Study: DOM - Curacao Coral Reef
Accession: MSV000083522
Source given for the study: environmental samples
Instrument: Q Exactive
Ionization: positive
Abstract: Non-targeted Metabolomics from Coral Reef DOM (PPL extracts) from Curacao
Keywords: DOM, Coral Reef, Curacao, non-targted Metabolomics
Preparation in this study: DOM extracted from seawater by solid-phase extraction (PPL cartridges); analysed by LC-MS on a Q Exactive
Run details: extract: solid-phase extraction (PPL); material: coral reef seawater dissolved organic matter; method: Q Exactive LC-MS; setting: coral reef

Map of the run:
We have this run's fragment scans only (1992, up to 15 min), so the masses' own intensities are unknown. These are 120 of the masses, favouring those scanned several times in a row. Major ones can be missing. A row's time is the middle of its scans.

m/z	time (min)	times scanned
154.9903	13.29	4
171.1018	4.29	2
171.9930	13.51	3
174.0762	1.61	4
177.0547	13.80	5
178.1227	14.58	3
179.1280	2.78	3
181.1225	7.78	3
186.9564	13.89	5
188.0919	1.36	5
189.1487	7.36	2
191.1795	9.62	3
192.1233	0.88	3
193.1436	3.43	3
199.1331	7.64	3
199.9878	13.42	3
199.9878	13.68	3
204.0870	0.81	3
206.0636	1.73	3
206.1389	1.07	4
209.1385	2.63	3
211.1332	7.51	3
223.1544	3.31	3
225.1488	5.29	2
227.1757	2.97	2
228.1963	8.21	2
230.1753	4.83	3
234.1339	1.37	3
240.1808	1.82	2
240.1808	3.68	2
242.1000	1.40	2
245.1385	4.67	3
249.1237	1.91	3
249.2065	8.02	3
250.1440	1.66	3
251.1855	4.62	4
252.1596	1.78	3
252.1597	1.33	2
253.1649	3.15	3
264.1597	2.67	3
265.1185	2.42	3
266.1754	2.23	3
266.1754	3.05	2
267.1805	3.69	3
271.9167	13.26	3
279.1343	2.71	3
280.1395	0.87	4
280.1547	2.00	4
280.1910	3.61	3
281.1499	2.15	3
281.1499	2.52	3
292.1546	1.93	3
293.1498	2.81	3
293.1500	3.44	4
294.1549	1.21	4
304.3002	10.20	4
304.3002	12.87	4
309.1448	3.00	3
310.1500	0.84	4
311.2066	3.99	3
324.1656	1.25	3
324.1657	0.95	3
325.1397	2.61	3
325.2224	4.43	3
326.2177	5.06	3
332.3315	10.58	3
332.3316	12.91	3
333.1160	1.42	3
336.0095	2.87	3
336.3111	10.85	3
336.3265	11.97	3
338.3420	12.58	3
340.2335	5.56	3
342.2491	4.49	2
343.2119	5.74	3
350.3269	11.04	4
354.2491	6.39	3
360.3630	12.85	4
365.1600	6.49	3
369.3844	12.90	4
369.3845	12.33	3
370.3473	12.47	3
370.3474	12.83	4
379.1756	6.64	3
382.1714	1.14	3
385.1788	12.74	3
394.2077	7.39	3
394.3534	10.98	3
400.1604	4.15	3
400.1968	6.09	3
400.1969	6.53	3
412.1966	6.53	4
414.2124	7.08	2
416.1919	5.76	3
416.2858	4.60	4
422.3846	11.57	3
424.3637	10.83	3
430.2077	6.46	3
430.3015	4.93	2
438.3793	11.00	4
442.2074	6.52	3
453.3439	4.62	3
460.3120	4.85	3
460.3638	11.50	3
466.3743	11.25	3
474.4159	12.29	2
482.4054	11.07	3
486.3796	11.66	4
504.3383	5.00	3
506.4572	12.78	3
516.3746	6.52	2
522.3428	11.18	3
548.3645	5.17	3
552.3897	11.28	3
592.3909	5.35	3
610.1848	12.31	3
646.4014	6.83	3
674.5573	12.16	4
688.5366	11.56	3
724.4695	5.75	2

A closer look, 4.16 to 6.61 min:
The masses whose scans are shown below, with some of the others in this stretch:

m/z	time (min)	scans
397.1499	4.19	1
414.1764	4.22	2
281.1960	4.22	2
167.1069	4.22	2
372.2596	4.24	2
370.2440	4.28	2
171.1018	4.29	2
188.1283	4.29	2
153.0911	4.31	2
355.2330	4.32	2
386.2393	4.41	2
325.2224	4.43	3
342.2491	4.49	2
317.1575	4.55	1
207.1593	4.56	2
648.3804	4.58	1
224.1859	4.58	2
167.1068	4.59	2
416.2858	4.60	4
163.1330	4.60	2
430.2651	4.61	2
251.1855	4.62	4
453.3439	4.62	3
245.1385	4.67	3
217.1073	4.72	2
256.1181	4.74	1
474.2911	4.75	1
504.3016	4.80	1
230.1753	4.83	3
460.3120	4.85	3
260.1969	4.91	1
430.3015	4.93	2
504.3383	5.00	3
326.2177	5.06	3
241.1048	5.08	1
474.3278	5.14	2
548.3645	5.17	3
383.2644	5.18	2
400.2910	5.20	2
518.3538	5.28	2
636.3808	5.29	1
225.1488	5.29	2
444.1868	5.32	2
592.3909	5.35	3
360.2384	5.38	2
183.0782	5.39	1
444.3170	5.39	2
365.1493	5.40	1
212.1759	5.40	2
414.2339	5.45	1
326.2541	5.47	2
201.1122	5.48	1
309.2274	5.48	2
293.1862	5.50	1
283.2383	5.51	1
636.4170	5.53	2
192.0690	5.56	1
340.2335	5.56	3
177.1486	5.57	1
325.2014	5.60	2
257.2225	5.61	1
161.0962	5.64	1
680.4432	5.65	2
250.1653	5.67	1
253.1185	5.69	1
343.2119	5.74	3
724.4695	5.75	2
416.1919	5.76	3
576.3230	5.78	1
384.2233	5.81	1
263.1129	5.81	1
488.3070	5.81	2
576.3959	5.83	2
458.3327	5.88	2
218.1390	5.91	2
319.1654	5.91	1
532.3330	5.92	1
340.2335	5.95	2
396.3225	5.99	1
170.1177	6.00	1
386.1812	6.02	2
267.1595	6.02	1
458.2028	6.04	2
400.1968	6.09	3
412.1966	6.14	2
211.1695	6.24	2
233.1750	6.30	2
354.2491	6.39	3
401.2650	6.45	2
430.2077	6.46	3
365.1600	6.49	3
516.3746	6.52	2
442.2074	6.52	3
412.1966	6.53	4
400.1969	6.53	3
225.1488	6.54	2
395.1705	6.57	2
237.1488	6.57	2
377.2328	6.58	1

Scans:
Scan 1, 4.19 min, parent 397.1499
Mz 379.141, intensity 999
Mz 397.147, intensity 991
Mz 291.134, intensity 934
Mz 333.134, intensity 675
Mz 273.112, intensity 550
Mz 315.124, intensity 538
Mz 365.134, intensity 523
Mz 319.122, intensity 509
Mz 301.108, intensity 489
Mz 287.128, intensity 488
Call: Ion C19H25O9+, likely [M+H]+ of C19H24O9; structure open. This scan alone may not settle the call.
Fragment ions: 273.112 = C16H17O4+ | 287.128 = C17H19O4+ | 301.108 = C17H17O5+ | 315.124 = C18H19O5+ | 333.134 = C18H21O6+ loss of CH2O2 + H2O | 397.147 = C19H25O9+ (precursor)

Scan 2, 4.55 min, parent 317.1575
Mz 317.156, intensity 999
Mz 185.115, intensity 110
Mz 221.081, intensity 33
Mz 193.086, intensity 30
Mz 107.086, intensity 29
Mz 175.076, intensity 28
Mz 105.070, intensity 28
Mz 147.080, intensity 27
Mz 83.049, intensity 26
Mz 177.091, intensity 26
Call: Ion formula C13H26NaO7+; adduct and structure open. This ion alone may not settle the call.
Fragment ions: 83.049 = C5H7O+ | 105.070 = C8H9+ | 107.086 = C8H11+ | 147.080 = C10H11O+ | 175.076 = C11H11O2+ | 177.091 = C11H13O2+ | 185.115 = C8H18NaO3+ | 193.086 = C11H13O3+ | 317.156 = C13H26NaO7+ (precursor)

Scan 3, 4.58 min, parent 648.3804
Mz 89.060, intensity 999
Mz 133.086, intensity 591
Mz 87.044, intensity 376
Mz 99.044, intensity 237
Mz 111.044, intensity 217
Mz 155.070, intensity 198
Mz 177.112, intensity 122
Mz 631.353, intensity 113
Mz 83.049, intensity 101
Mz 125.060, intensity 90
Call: Ion C28H58NO15+, likely [M+NH4]+ of C28H54O15; structure open.
Fragment ions: 83.049 = C5H7O+ | 87.044 = C4H7O2+ | 89.060 = C4H9O2+ | 99.044 = C5H7O2+ | 111.044 = C6H7O2+ | 125.060 = C7H9O2+ | 133.086 = C6H13O3+ | 155.070 = C8H11O3+ | 177.112 = C8H17O4+ | 631.353 = C28H55O15+ loss of NH3
Possible structures for C28H54O15 [M+NH4]+ (probability): OCCOCCOCCOCCOCCOCCOC1COC2C(OCCOCCOCCOCCOCCO)COC12 (in silico): 0.14 | something else: 0.86

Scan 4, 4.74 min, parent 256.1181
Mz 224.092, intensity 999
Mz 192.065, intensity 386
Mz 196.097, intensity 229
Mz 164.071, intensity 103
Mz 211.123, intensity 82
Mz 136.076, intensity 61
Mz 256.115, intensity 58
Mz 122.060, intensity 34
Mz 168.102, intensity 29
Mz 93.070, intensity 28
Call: Ion C12H18NO5+, likely [M+H]+ of C12H17NO5; structure open.
Fragment ions: 136.076 = C8H10NO+ | 164.071 = C9H10NO2+ loss of C3H8O3 | 192.065 = C10H10NO3+ | 196.097 = C10H14NO3+ loss of C2H4O2 | 224.092 = C11H14NO4+ loss of CH4O | 256.115 = C12H18NO5+ (precursor)
Possible structures for C12H17NO5 [M+H]+ (probability): COC(=O)CCC1(C)C=C(CC(=O)OC)NC1=O: 0.08 | COC(=O)C=C1CNC(=O)C1(C)CCC(=O)OC: 0.06 | COC(=O)CCC1C(=O)NC2(C)OC(=O)CC12C: 0.04 | something else: 0.82

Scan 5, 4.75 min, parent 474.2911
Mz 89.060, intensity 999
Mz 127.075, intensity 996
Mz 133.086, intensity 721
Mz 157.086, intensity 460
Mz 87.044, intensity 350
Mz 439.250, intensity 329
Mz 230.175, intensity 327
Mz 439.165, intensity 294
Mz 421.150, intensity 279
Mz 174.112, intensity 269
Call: Ion formula C20H44NO11+; adduct and structure open.
Fragment ions: 87.044 = C4H7O2+ | 89.060 = C4H9O2+ | 127.075 = C7H11O2+ | 133.086 = C6H13O3+ | 157.086 = C8H13O3+ | 174.112 = C8H16NO3+ | 230.175 = C12H24NO3+

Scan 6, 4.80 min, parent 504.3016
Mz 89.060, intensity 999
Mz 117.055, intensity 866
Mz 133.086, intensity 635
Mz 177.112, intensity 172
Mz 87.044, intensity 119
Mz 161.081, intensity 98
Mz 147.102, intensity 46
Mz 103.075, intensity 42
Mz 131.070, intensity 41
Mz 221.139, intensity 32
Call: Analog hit: undecaethylene glycol | OCCOCCOCCOCCOCCOCCOCCOCCOCCOCCOCCO | [M+NH4]+ | delta -16.0313 | -CH4. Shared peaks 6, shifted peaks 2. Likely C21H42O12, observed as [M+NH4]+. The formula is firmer than the structure.
Fragment ions: 87.044 = C4H7O2+ | 89.060 = C4H9O2+ | 117.055 = C5H9O3+ | 131.070 = C6H11O3+ | 133.086 = C6H13O3+ | 161.081 = C7H13O4+ | 177.112 = C8H17O4+ | 221.139 = C10H21O5+

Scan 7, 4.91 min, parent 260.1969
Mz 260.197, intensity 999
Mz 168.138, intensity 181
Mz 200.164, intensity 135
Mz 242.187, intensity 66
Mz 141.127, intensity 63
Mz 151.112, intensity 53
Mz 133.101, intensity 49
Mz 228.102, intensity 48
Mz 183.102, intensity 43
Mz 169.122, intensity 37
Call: Level 4: C12H25N3O3 | [M+H]+.
Fragment ions: 133.101 = C10H13+ | 141.127 = C9H17O+ | 151.112 = C10H15O+ | 168.138 = C10H18NO+ loss of C2H8N2O2 | 169.122 = C10H17O2+ loss of C2H9N3O | 200.164 = C11H22NO2+ loss of CH4N2O | 242.187 = C12H24N3O2+ loss of H2O | 260.197 = C12H26N3O3+ (precursor)

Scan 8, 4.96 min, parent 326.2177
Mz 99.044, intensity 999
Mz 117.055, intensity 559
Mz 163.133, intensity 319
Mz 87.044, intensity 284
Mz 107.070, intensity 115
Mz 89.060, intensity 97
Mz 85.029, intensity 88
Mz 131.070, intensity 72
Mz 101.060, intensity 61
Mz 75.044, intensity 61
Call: Ion C14H32NO7+, likely [M+NH4]+ of C14H28O7; structure open.
Fragment ions: 75.044 = C3H7O2+ | 85.029 = C4H5O2+ | 87.044 = C4H7O2+ | 89.060 = C4H9O2+ | 99.044 = C5H7O2+ | 101.060 = C5H9O2+ | 107.070 = C4H11O3+ | 117.055 = C5H9O3+ | 131.070 = C6H11O3+ | 163.133 = C8H19O3+

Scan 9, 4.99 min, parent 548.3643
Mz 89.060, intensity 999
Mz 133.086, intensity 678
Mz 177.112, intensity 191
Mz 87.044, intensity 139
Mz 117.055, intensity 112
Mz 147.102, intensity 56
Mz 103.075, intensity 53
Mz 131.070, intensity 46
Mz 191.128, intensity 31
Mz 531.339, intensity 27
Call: Ion C24H54NO12+, likely [M+NH4]+ of C24H50O12; structure open.
Fragment ions: 87.044 = C4H7O2+ | 89.060 = C4H9O2+ | 103.075 = C5H11O2+ | 117.055 = C5H9O3+ | 131.070 = C6H11O3+ | 133.086 = C6H13O3+ | 147.102 = C7H15O3+ | 177.112 = C8H17O4+
Possible structures for C24H50O12 [M+NH4]+ (probability): CCOCCOCCOCCOCCOCCOCCOCCOCCOCCOCCOCCO (in silico): 0.13 | something else: 0.87

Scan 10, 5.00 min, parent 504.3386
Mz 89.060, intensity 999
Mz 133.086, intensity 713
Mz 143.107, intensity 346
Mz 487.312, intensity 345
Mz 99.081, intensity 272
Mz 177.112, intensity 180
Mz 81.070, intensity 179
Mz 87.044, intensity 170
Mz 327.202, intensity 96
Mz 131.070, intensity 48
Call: Ion C22H50NO11+, likely [M+NH4]+ of C22H46O11; structure open.
Fragment ions: 81.070 = C6H9+ | 87.044 = C4H7O2+ | 89.060 = C4H9O2+ | 99.081 = C6H11O+ | 131.070 = C6H11O3+ | 133.086 = C6H13O3+ | 143.107 = C8H15O2+ | 177.112 = C8H17O4+ | 327.202 = C14H31O8+ | 487.312 = C22H47O11+ loss of NH3

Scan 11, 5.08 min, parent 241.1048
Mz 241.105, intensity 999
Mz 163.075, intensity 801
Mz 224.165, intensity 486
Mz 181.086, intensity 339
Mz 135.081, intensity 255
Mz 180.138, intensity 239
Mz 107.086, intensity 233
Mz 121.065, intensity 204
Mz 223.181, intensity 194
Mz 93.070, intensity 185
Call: Ion C10H18NaO5+, likely [M+Na]+ of C10H18O5; structure open.
Fragment ions: 93.070 = C7H9+ | 107.086 = C8H11+ | 121.065 = C8H9O+ | 135.081 = C9H11O+ | 163.075 = C10H11O2+ | 181.086 = C10H13O3+ | 241.105 = C10H18NaO5+ (precursor)

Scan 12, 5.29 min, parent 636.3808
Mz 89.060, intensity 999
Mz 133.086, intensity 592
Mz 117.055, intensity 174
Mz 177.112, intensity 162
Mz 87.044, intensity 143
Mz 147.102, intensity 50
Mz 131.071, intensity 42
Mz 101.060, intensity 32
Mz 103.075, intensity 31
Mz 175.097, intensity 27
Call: Ion C27H58NO15+, likely [M+NH4]+ of C27H54O15; structure open.
Fragment ions: 87.044 = C4H7O2+ | 89.060 = C4H9O2+ | 117.055 = C5H9O3+ | 131.071 = C6H11O3+ | 133.086 = C6H13O3+ | 147.102 = C7H15O3+ | 177.112 = C8H17O4+
Possible structures for C27H54O15 [M+NH4]+ (probability): O=C(O)CCOCCOCCOCCOCCOCCOCCOCCOCCOCCOCCOCCOCCO: 0.18 | COC(=O)COCCOCCOCCOCCOCCOCCOCCOCCOCCOCCOCCOCCO: 0.13 | O=COCCOCCOCCOCCOCCOCCOCCOCCOCCOCCOCCOCCOCCO (in silico): 0.05 | something else: 0.64

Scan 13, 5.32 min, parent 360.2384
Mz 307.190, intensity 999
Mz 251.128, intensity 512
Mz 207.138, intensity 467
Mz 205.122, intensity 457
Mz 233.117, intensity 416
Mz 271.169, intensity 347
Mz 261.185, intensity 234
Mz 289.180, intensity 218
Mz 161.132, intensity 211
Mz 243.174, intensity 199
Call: Ion C18H34NO6+, likely [M+NH4]+ of C18H30O6; structure open.
Fragment ions: 161.132 = C12H17+ | 243.174 = C17H23O+ | 261.185 = C17H25O2+ | 271.169 = C18H23O2+ | 289.180 = C18H25O3+ | 307.190 = C18H27O4+ loss of 2 H2O + NH3

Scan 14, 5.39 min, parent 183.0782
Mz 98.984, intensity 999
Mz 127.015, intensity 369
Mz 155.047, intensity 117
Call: Likely Triethyl phosphate, CCOP(=O)(OCC)OCC or a close isomer (C6H15O4P, [M+H]+).
Fragment ions: 98.984 = H4O4P+ loss of C6H12 | 127.015 = C2H8O4P+ loss of C4H8 | 155.047 = C4H12O4P+ loss of C2H4
Possible structures for C6H15O4P [M+H]+ (probability): Triethyl phosphate, CCOP(=O)(OCC)OCC: 0.49 | something else: 0.51

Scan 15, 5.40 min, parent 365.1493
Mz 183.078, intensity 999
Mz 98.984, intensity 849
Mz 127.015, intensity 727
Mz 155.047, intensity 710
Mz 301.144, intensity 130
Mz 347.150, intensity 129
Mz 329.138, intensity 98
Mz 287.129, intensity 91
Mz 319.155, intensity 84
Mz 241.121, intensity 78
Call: Elutes with scan 14, and together they fit one molecule, C6H15O4P, as [M+H]+ there and [2M+H]+ here. The ion is then C12H31O8P2+.
Fragment ions: 98.984 = H4O4P+ | 127.015 = C2H8O4P+ | 155.047 = C4H12O4P+ | 183.078 = C6H16O4P+

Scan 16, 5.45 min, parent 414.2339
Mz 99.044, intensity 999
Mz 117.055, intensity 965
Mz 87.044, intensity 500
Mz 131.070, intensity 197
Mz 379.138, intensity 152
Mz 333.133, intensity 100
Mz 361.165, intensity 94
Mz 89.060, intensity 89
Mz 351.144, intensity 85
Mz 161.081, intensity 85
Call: Ion C17H36NO10+, likely [M+NH4]+ of C17H32O10; structure open.
Fragment ions: 87.044 = C4H7O2+ | 89.060 = C4H9O2+ | 99.044 = C5H7O2+ | 117.055 = C5H9O3+ | 131.070 = C6H11O3+ | 161.081 = C7H13O4+
Possible structures for C17H32O10 [M+NH4]+ (probability): COC(=O)CCOCCOCCOCCOCCOCCOCCC(=O)O: 0.22 | COC(=O)CCOCCOCCOCCOCCOCCOCC(=O)OC: 0.10 | something else: 0.68

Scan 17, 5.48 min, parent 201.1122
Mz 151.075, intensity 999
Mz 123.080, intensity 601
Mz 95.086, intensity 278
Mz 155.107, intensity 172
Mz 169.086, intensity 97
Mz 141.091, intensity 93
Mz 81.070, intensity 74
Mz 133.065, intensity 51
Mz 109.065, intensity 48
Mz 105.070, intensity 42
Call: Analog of Cantharidin (CC12C(=O)OC(=O)C1(C)C1CCC2O1); mass difference +4.0313, +H4. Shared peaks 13, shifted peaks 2. So [M+H]+ of C10H16O4. Most simply four more hydrogens, position undetermined. The formula is firmer than the structure.
Fragment ions: 81.070 = C6H9+ | 95.086 = C7H11+ | 105.070 = C8H9+ | 109.065 = C7H9O+ loss of C3H8O3 | 123.080 = C8H11O+ loss of C2H6O3 | 133.065 = C9H9O+ | 141.091 = C8H13O2+ loss of C2H4O2 | 151.075 = C9H11O2+ | 155.107 = C9H15O2+ loss of CH2O2 | 169.086 = C9H13O3+ loss of CH4O

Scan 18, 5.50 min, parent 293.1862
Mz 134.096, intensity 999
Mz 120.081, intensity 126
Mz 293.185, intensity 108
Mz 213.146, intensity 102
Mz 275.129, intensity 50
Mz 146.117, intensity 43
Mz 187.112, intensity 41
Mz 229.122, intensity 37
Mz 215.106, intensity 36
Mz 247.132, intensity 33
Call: Ion C16H25N2O3+, likely [M+H]+ of C16H24N2O3; structure open.
Fragment ions: 120.081 = C8H10N+ | 134.096 = C9H12N+ | 146.117 = C7H16NO2+ | 187.112 = C13H15O+ | 293.185 = C16H25N2O3+ (precursor)

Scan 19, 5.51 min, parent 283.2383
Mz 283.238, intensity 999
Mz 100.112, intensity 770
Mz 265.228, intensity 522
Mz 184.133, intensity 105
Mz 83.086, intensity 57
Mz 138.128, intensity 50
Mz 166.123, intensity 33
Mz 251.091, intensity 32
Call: Ion formula C16H31N2O2+; adduct and structure open.
Fragment ions: 83.086 = C6H11+ | 100.112 = C6H14N+ | 138.128 = C9H16N+ | 166.123 = C10H16NO+ | 184.133 = C10H18NO2+ loss of C6H13N | 265.228 = C16H29N2O+ loss of H2O | 283.238 = C16H31N2O2+ (precursor)

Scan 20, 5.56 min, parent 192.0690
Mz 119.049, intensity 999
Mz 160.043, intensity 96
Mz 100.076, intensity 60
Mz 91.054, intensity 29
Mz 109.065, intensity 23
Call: Tentative composition C7H14NO3S+. This spectrum alone may not be enough to confirm it. Much of the strong signal is not assigned to this ion.

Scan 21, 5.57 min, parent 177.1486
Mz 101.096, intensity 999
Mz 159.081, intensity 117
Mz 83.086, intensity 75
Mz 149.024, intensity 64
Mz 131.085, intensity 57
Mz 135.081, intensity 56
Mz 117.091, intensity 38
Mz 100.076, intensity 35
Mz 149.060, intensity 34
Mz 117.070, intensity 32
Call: Ion C9H21O3+, likely [M+H]+ of C9H20O3; structure open. Likely class: Organooxygen compounds.
Fragment ions: 83.086 = C6H11+ | 101.096 = C6H13O+ loss of C3H8O2
Possible structures for C9H20O3 [M+H]+ (probability): 1-(1-propoxypropan-2-yloxy)propan-2-ol, CCCOCC(C)OCC(C)O: 0.13 | something else: 0.87

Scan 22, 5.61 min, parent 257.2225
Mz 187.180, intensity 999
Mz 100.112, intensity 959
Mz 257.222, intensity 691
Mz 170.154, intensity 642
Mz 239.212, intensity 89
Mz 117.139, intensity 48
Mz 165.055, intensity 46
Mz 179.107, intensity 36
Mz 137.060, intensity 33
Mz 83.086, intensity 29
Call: Ion formula C14H29N2O2+; adduct and structure open.
Fragment ions: 100.112 = C6H14N+ | 117.139 = C6H17N2+ | 170.154 = C10H20NO+ loss of C4H9NO | 187.180 = C10H23N2O+ loss of C4H6O | 239.212 = C14H27N2O+ loss of H2O | 257.222 = C14H29N2O2+ (precursor)

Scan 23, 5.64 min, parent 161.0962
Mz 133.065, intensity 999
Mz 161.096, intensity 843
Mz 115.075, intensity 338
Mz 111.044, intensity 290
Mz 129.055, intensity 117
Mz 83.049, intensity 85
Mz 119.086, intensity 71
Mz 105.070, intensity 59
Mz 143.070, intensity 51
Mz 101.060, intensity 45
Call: Ion formula C11H13O+; adduct and structure open.
Fragment ions: 83.049 = C5H7O+ loss of C6H6 | 105.070 = C8H9+ loss of C3H4O | 119.086 = C9H11+ loss of C2H2O | 133.065 = C9H9O+ loss of C2H4 | 161.096 = C11H13O+ (precursor)

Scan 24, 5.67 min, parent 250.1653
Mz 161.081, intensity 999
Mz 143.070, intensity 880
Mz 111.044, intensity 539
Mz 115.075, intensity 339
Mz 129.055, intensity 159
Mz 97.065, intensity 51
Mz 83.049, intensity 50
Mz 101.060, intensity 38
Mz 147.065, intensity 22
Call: Ion C11H24NO5+, likely [M+NH4]+ of C11H20O5; structure open.
Fragment ions: 83.049 = C5H7O+ | 97.065 = C6H9O+ | 111.044 = C6H7O2+ | 115.075 = C6H11O2+ | 129.055 = C6H9O3+ | 161.081 = C7H13O4+ loss of C4H11NO
Possible structures for C11H20O5 [M+NH4]+ (probability): 7-(4-hydroxybutoxy)-7-oxoheptanoic acid, O=C(O)CCCCCC(=O)OCCCCO: 0.11 | 6-O-(4-hydroxybutyl) 1-O-methyl hexanedioate, COC(=O)CCCCC(=O)OCCCCO: 0.08 | something else: 0.81

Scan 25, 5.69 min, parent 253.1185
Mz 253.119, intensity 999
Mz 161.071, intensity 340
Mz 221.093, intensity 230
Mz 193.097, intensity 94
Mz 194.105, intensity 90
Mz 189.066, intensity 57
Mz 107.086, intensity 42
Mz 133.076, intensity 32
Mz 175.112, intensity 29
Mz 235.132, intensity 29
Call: Ion C12H17N2O4+, likely [M+H]+ of C12H16N2O4; structure open.
Fragment ions: 107.086 = C8H11+ | 133.076 = C8H9N2+ | 161.071 = C9H9N2O+ loss of C3H8O3 | 189.066 = C10H9N2O2+ | 193.097 = C10H13N2O2+ loss of C2H4O2 | 194.105 = C10H14N2O2+• | 221.093 = C11H13N2O3+ loss of CH4O | 253.119 = C12H17N2O4+ (precursor)
Possible structures for C12H16N2O4 [M+H]+ (probability): methyl 3-[5-(3-methoxy-3-oxopropyl)pyrazin-2-yl]propanoate, COC(=O)CCc1cnc(CCC(=O)OC)cn1: 0.11 | something else: 0.89

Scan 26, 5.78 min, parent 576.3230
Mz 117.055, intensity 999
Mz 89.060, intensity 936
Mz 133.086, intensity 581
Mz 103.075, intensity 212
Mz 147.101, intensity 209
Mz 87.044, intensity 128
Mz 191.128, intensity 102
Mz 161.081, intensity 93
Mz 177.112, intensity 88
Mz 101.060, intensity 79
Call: Ion C24H50NO14+, likely [M+NH4]+ of C24H46O14; structure open.
Fragment ions: 87.044 = C4H7O2+ | 89.060 = C4H9O2+ | 101.060 = C5H9O2+ | 103.075 = C5H11O2+ | 117.055 = C5H9O3+ | 133.086 = C6H13O3+ | 147.101 = C7H15O3+ | 161.081 = C7H13O4+ | 177.112 = C8H17O4+ | 191.128 = C9H19O4+
Possible structures for C24H46O14 [M+NH4]+ (probability): O=C(O)CCOCCOCCOCCOCCOCCOCCOCCOCCOCCOCCC(=O)O: 0.24 | COC(=O)COCCOCCOCCOCCOCCOCCOCCOCCOCCOCC(=O)OC: 0.22 | something else: 0.54

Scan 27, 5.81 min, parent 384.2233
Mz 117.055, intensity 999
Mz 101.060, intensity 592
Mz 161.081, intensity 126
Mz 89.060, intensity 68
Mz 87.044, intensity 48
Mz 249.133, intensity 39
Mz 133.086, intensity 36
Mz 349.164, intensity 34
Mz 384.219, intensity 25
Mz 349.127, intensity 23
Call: Ion C16H34NO9+, likely [M+NH4]+ of C16H30O9; structure open.
Fragment ions: 87.044 = C4H7O2+ | 89.060 = C4H9O2+ | 101.060 = C5H9O2+ | 117.055 = C5H9O3+ | 161.081 = C7H13O4+ | 384.219 = C16H34NO9+ (precursor)
Possible structures for C16H30O9 [M+NH4]+ (probability): CCOC(=O)CCOCCOCCOCCOCCOCC(=O)OC: 0.10 | COC(=O)COCCOCCOCCOCCOCCOCC(C)=O (in silico): 0.05 | something else: 0.85

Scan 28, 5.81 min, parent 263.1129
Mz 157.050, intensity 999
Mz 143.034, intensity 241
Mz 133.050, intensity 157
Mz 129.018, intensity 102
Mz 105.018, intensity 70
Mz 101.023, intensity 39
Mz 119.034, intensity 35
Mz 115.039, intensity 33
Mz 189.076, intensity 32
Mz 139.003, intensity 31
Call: Ion C11H19O7+, likely [M+H]+ of C11H18O7; structure open.
Fragment ions: 105.018 = C3H5O4+ | 129.018 = C5H5O4+ | 133.050 = C5H9O4+ | 143.034 = C6H7O4+ | 157.050 = C7H9O4+

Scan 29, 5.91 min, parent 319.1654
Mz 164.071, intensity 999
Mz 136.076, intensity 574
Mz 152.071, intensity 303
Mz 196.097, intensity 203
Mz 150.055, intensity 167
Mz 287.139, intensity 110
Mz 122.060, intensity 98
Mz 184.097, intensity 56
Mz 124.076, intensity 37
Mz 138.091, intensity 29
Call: Ion C17H23N2O4+, likely [M+H]+ of C17H22N2O4; structure open.
Fragment ions: 122.060 = C7H8NO+ | 136.076 = C8H10NO+ | 150.055 = C8H8NO2+ | 152.071 = C8H10NO2+ | 164.071 = C9H10NO2+ | 184.097 = C9H14NO3+ | 196.097 = C10H14NO3+ | 287.139 = C16H19N2O3+ loss of CH4O

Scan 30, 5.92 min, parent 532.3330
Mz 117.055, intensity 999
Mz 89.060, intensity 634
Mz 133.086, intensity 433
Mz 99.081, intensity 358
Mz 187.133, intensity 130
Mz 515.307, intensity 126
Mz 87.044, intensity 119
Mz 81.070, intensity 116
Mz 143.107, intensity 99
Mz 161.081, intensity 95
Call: Ion C23H50NO12+, likely [M+NH4]+ of C23H46O12; structure open.
Fragment ions: 81.070 = C6H9+ | 87.044 = C4H7O2+ | 89.060 = C4H9O2+ | 99.081 = C6H11O+ | 117.055 = C5H9O3+ | 133.086 = C6H13O3+ | 143.107 = C8H15O2+ | 161.081 = C7H13O4+ | 187.133 = C10H19O3+ | 515.307 = C23H47O12+ loss of NH3

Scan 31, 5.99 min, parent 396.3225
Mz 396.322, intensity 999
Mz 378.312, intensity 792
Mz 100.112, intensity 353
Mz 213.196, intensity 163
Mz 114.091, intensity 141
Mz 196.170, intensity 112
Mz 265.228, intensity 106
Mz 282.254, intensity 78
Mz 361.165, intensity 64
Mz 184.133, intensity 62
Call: Ion C22H42N3O3+, likely [M+H]+ of C22H41N3O3; structure open.
Fragment ions: 100.112 = C6H14N+ | 114.091 = C6H12NO+ | 184.133 = C10H18NO2+ | 196.170 = C12H22NO+ | 213.196 = C12H25N2O+ | 265.228 = C16H29N2O+ | 282.254 = C16H32N3O+ | 378.312 = C22H40N3O2+ loss of H2O | 396.322 = C22H42N3O3+ (precursor)

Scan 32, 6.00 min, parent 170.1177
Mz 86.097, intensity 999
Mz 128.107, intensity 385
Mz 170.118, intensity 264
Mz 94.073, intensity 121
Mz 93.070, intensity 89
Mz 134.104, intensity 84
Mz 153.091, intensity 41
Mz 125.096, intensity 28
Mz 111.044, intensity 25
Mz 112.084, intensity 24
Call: Ion C9H16NO2+, likely [M+H]+ of C9H15NO2; structure open.
Fragment ions: 86.097 = C5H12N+ loss of C4H4O2 | 93.070 = C7H9+ loss of C2H7NO2 | 128.107 = C7H14NO+ loss of C2H2O | 153.091 = C9H13O2+ loss of NH3 | 170.118 = C9H16NO2+ (precursor)

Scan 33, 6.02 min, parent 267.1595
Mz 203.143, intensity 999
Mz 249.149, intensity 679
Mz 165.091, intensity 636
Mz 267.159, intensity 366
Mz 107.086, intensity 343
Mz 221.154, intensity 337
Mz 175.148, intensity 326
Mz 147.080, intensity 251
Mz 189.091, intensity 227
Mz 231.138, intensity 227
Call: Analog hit: Terrecyclic Acid | C=C1C(=O)CC2C3CCC(C(=O)O)C12CC3(C)C | [M+H]+ | delta +18.0106 | +H2O. 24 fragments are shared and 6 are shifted. Ion formula C15H23O4+. The scaffold is a hypothesis.
Fragment ions: 107.086 = C8H11+ | 147.080 = C10H11O+ | 165.091 = C10H13O2+ | 175.148 = C13H19+ loss of C2H4O4 | 203.143 = C14H19O+ loss of CH2O2 + H2O | 221.154 = C14H21O2+ loss of CH2O2 | 231.138 = C15H19O2+ loss of 2 H2O | 249.149 = C15H21O3+ loss of H2O | 267.159 = C15H23O4+ (precursor)

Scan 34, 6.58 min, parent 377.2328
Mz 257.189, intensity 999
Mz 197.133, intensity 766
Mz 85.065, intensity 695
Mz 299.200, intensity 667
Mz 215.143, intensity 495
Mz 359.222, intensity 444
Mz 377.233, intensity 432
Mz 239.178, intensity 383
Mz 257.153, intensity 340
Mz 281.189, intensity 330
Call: Ion C22H33O5+, likely [M+H]+ of C22H32O5; structure open.
Fragment ions: 85.065 = C5H9O+ | 197.133 = C15H17+ | 215.143 = C15H19O+ | 257.153 = C17H21O2+ | 299.200 = C20H27O2+ loss of C2H6O3 | 359.222 = C22H31O4+ loss of H2O | 377.233 = C22H33O5+ (precursor)

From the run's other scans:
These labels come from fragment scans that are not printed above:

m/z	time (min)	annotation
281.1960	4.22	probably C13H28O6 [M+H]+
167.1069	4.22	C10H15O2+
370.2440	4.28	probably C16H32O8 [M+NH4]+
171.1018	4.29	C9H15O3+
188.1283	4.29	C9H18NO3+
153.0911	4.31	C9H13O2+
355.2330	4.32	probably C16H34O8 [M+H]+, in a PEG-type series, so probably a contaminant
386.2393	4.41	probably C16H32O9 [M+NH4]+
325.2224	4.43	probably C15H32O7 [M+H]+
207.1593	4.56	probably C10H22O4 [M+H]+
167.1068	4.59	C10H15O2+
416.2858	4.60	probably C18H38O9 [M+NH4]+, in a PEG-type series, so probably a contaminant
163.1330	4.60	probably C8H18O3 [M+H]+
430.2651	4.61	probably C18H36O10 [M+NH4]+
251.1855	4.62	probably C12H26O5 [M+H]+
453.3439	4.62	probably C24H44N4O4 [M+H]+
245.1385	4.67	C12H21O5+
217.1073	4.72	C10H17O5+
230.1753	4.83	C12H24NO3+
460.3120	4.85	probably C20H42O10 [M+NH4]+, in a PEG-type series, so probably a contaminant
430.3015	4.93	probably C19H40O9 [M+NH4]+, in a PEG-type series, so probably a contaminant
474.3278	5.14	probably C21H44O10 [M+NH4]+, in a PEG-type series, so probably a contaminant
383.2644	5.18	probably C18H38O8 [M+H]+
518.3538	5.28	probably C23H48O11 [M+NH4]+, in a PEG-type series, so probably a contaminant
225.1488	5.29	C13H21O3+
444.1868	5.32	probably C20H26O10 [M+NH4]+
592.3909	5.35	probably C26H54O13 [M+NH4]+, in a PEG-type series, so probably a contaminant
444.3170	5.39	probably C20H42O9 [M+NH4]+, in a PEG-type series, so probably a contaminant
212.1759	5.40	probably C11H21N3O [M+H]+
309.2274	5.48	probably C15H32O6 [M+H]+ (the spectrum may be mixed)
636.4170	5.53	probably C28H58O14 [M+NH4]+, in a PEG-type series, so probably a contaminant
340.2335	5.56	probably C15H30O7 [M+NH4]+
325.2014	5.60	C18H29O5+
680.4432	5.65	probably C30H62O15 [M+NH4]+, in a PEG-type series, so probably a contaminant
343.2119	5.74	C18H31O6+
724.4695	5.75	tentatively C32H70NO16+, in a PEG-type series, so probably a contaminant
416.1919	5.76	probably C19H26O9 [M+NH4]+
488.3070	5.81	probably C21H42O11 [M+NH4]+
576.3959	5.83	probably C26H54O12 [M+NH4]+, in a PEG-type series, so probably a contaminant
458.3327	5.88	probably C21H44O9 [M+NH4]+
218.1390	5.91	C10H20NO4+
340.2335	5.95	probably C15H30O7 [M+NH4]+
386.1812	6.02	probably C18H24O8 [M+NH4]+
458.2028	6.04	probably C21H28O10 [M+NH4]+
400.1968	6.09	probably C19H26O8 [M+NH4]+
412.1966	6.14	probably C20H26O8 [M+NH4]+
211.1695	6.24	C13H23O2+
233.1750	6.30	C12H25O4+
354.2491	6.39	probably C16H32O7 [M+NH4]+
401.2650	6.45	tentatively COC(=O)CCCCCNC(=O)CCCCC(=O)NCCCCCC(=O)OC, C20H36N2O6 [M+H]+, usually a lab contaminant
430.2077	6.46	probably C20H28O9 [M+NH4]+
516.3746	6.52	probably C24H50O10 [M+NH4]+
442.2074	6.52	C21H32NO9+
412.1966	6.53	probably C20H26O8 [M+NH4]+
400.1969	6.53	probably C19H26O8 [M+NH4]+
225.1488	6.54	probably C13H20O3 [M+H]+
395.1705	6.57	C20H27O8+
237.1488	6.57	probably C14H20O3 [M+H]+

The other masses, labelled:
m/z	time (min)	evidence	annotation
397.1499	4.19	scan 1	probably C19H24O9 [M+H]+
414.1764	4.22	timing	probably [M+NH4]+ of the molecule that gives 397.1499 (C19H24O9)
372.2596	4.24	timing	probably [M+NH4]+ of the molecule that gives 355.2330 (C16H34O8), in a PEG-type series, so probably a contaminant
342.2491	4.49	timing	probably [M+NH4]+ of the molecule that gives 325.2224 (C15H32O7)
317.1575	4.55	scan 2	probably C13H26NaO7+
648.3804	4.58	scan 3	probably C28H54O15 [M+NH4]+
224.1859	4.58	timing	probably [M+NH4]+ of the molecule that gives 207.1593 (C10H22O4)
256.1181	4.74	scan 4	probably C12H17NO5 [M+H]+
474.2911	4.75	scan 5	C20H44NO11+
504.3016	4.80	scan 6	probably C21H42O12 [M+NH4]+, in a PEG-type series, so probably a contaminant
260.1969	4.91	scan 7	probably C12H25N3O3 [M+H]+
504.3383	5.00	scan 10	probably C22H46O11 [M+NH4]+, in a PEG-type series, so probably a contaminant
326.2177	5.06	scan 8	probably C14H28O7 [M+NH4]+
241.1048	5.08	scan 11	probably C10H18O5 [M+Na]+
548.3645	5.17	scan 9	probably C24H50O12 [M+NH4]+, in a PEG-type series, so probably a contaminant
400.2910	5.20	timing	probably [M+NH4]+ of the molecule that gives 383.2644 (C18H38O8)
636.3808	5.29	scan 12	probably C27H54O15 [M+NH4]+, in a PEG-type series, so probably a contaminant
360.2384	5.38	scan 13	probably C18H30O6 [M+NH4]+
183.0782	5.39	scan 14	likely Triethyl phosphate or an isomer, C6H15O4P [M+H]+, usually a lab contaminant
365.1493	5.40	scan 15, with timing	probably [2M+H]+ of the molecule that gives 183.0782 (likely Triethyl phosphate or an isomer), usually a lab contaminant
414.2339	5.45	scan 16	probably C17H32O10 [M+NH4]+
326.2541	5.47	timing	probably [M+NH4]+ of the molecule that gives 309.2274 (C15H32O6)
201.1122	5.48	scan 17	probably C10H16O4 [M+H]+
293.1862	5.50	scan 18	probably C16H24N2O3 [M+H]+
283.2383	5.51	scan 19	C16H31N2O2+
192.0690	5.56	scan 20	tentatively C7H14NO3S+ (the spectrum may be mixed)
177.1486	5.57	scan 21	probably C9H20O3 [M+H]+
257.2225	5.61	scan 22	C14H29N2O2+
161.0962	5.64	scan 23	C11H13O+
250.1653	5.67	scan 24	probably C11H20O5 [M+NH4]+
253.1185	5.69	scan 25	probably C12H16N2O4 [M+H]+
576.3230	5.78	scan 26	probably C24H46O14 [M+NH4]+
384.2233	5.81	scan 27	probably C16H30O9 [M+NH4]+
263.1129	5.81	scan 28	probably C11H18O7 [M+H]+
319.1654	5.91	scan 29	probably C17H22N2O4 [M+H]+
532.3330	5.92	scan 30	probably C23H46O12 [M+NH4]+
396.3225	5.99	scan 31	probably C22H41N3O3 [M+H]+
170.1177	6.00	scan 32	probably C9H15NO2 [M+H]+
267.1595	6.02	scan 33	C15H23O4+
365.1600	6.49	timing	probably [M+H-H2O]+ of the molecule that gives 400.1969 (C19H26O8)
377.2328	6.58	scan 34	probably C22H32O5 [M+H]+

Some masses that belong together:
- At 4.19 min, 2 masses probably come from one molecule, C19H24O9: 397.1499 [M+H]+ and 414.1764 [M+NH4]+.
- At 4.32 min, 2 masses probably come from one molecule, C16H34O8, in a PEG-type series, so probably a contaminant: 355.2330 [M+H]+ and 372.2596 [M+NH4]+.
- At 4.43 min, 2 masses probably come from one molecule, C15H32O7: 325.2224 [M+H]+ and 342.2491 [M+NH4]+.
- At 4.56 min, 2 masses probably come from one molecule, C10H22O4: 207.1593 [M+H]+ and 224.1859 [M+NH4]+.
- At 5.18 min, 2 masses probably come from one molecule, C18H38O8: 383.2644 [M+H]+ and 400.2910 [M+NH4]+.
- At 5.39 min, 2 masses probably come from one molecule, likely Triethyl phosphate or an isomer (C6H15O4P), usually a lab contaminant: 183.0782 [M+H]+ and 365.1493 [2M+H]+.
- At 5.48 min, 2 masses probably come from one molecule, C15H32O6: 309.2274 [M+H]+ and 326.2541 [M+NH4]+.
- At 6.53 min, 2 masses probably come from one molecule, C19H26O8: 400.1969 [M+NH4]+ and 365.1600 [M+H-H2O]+.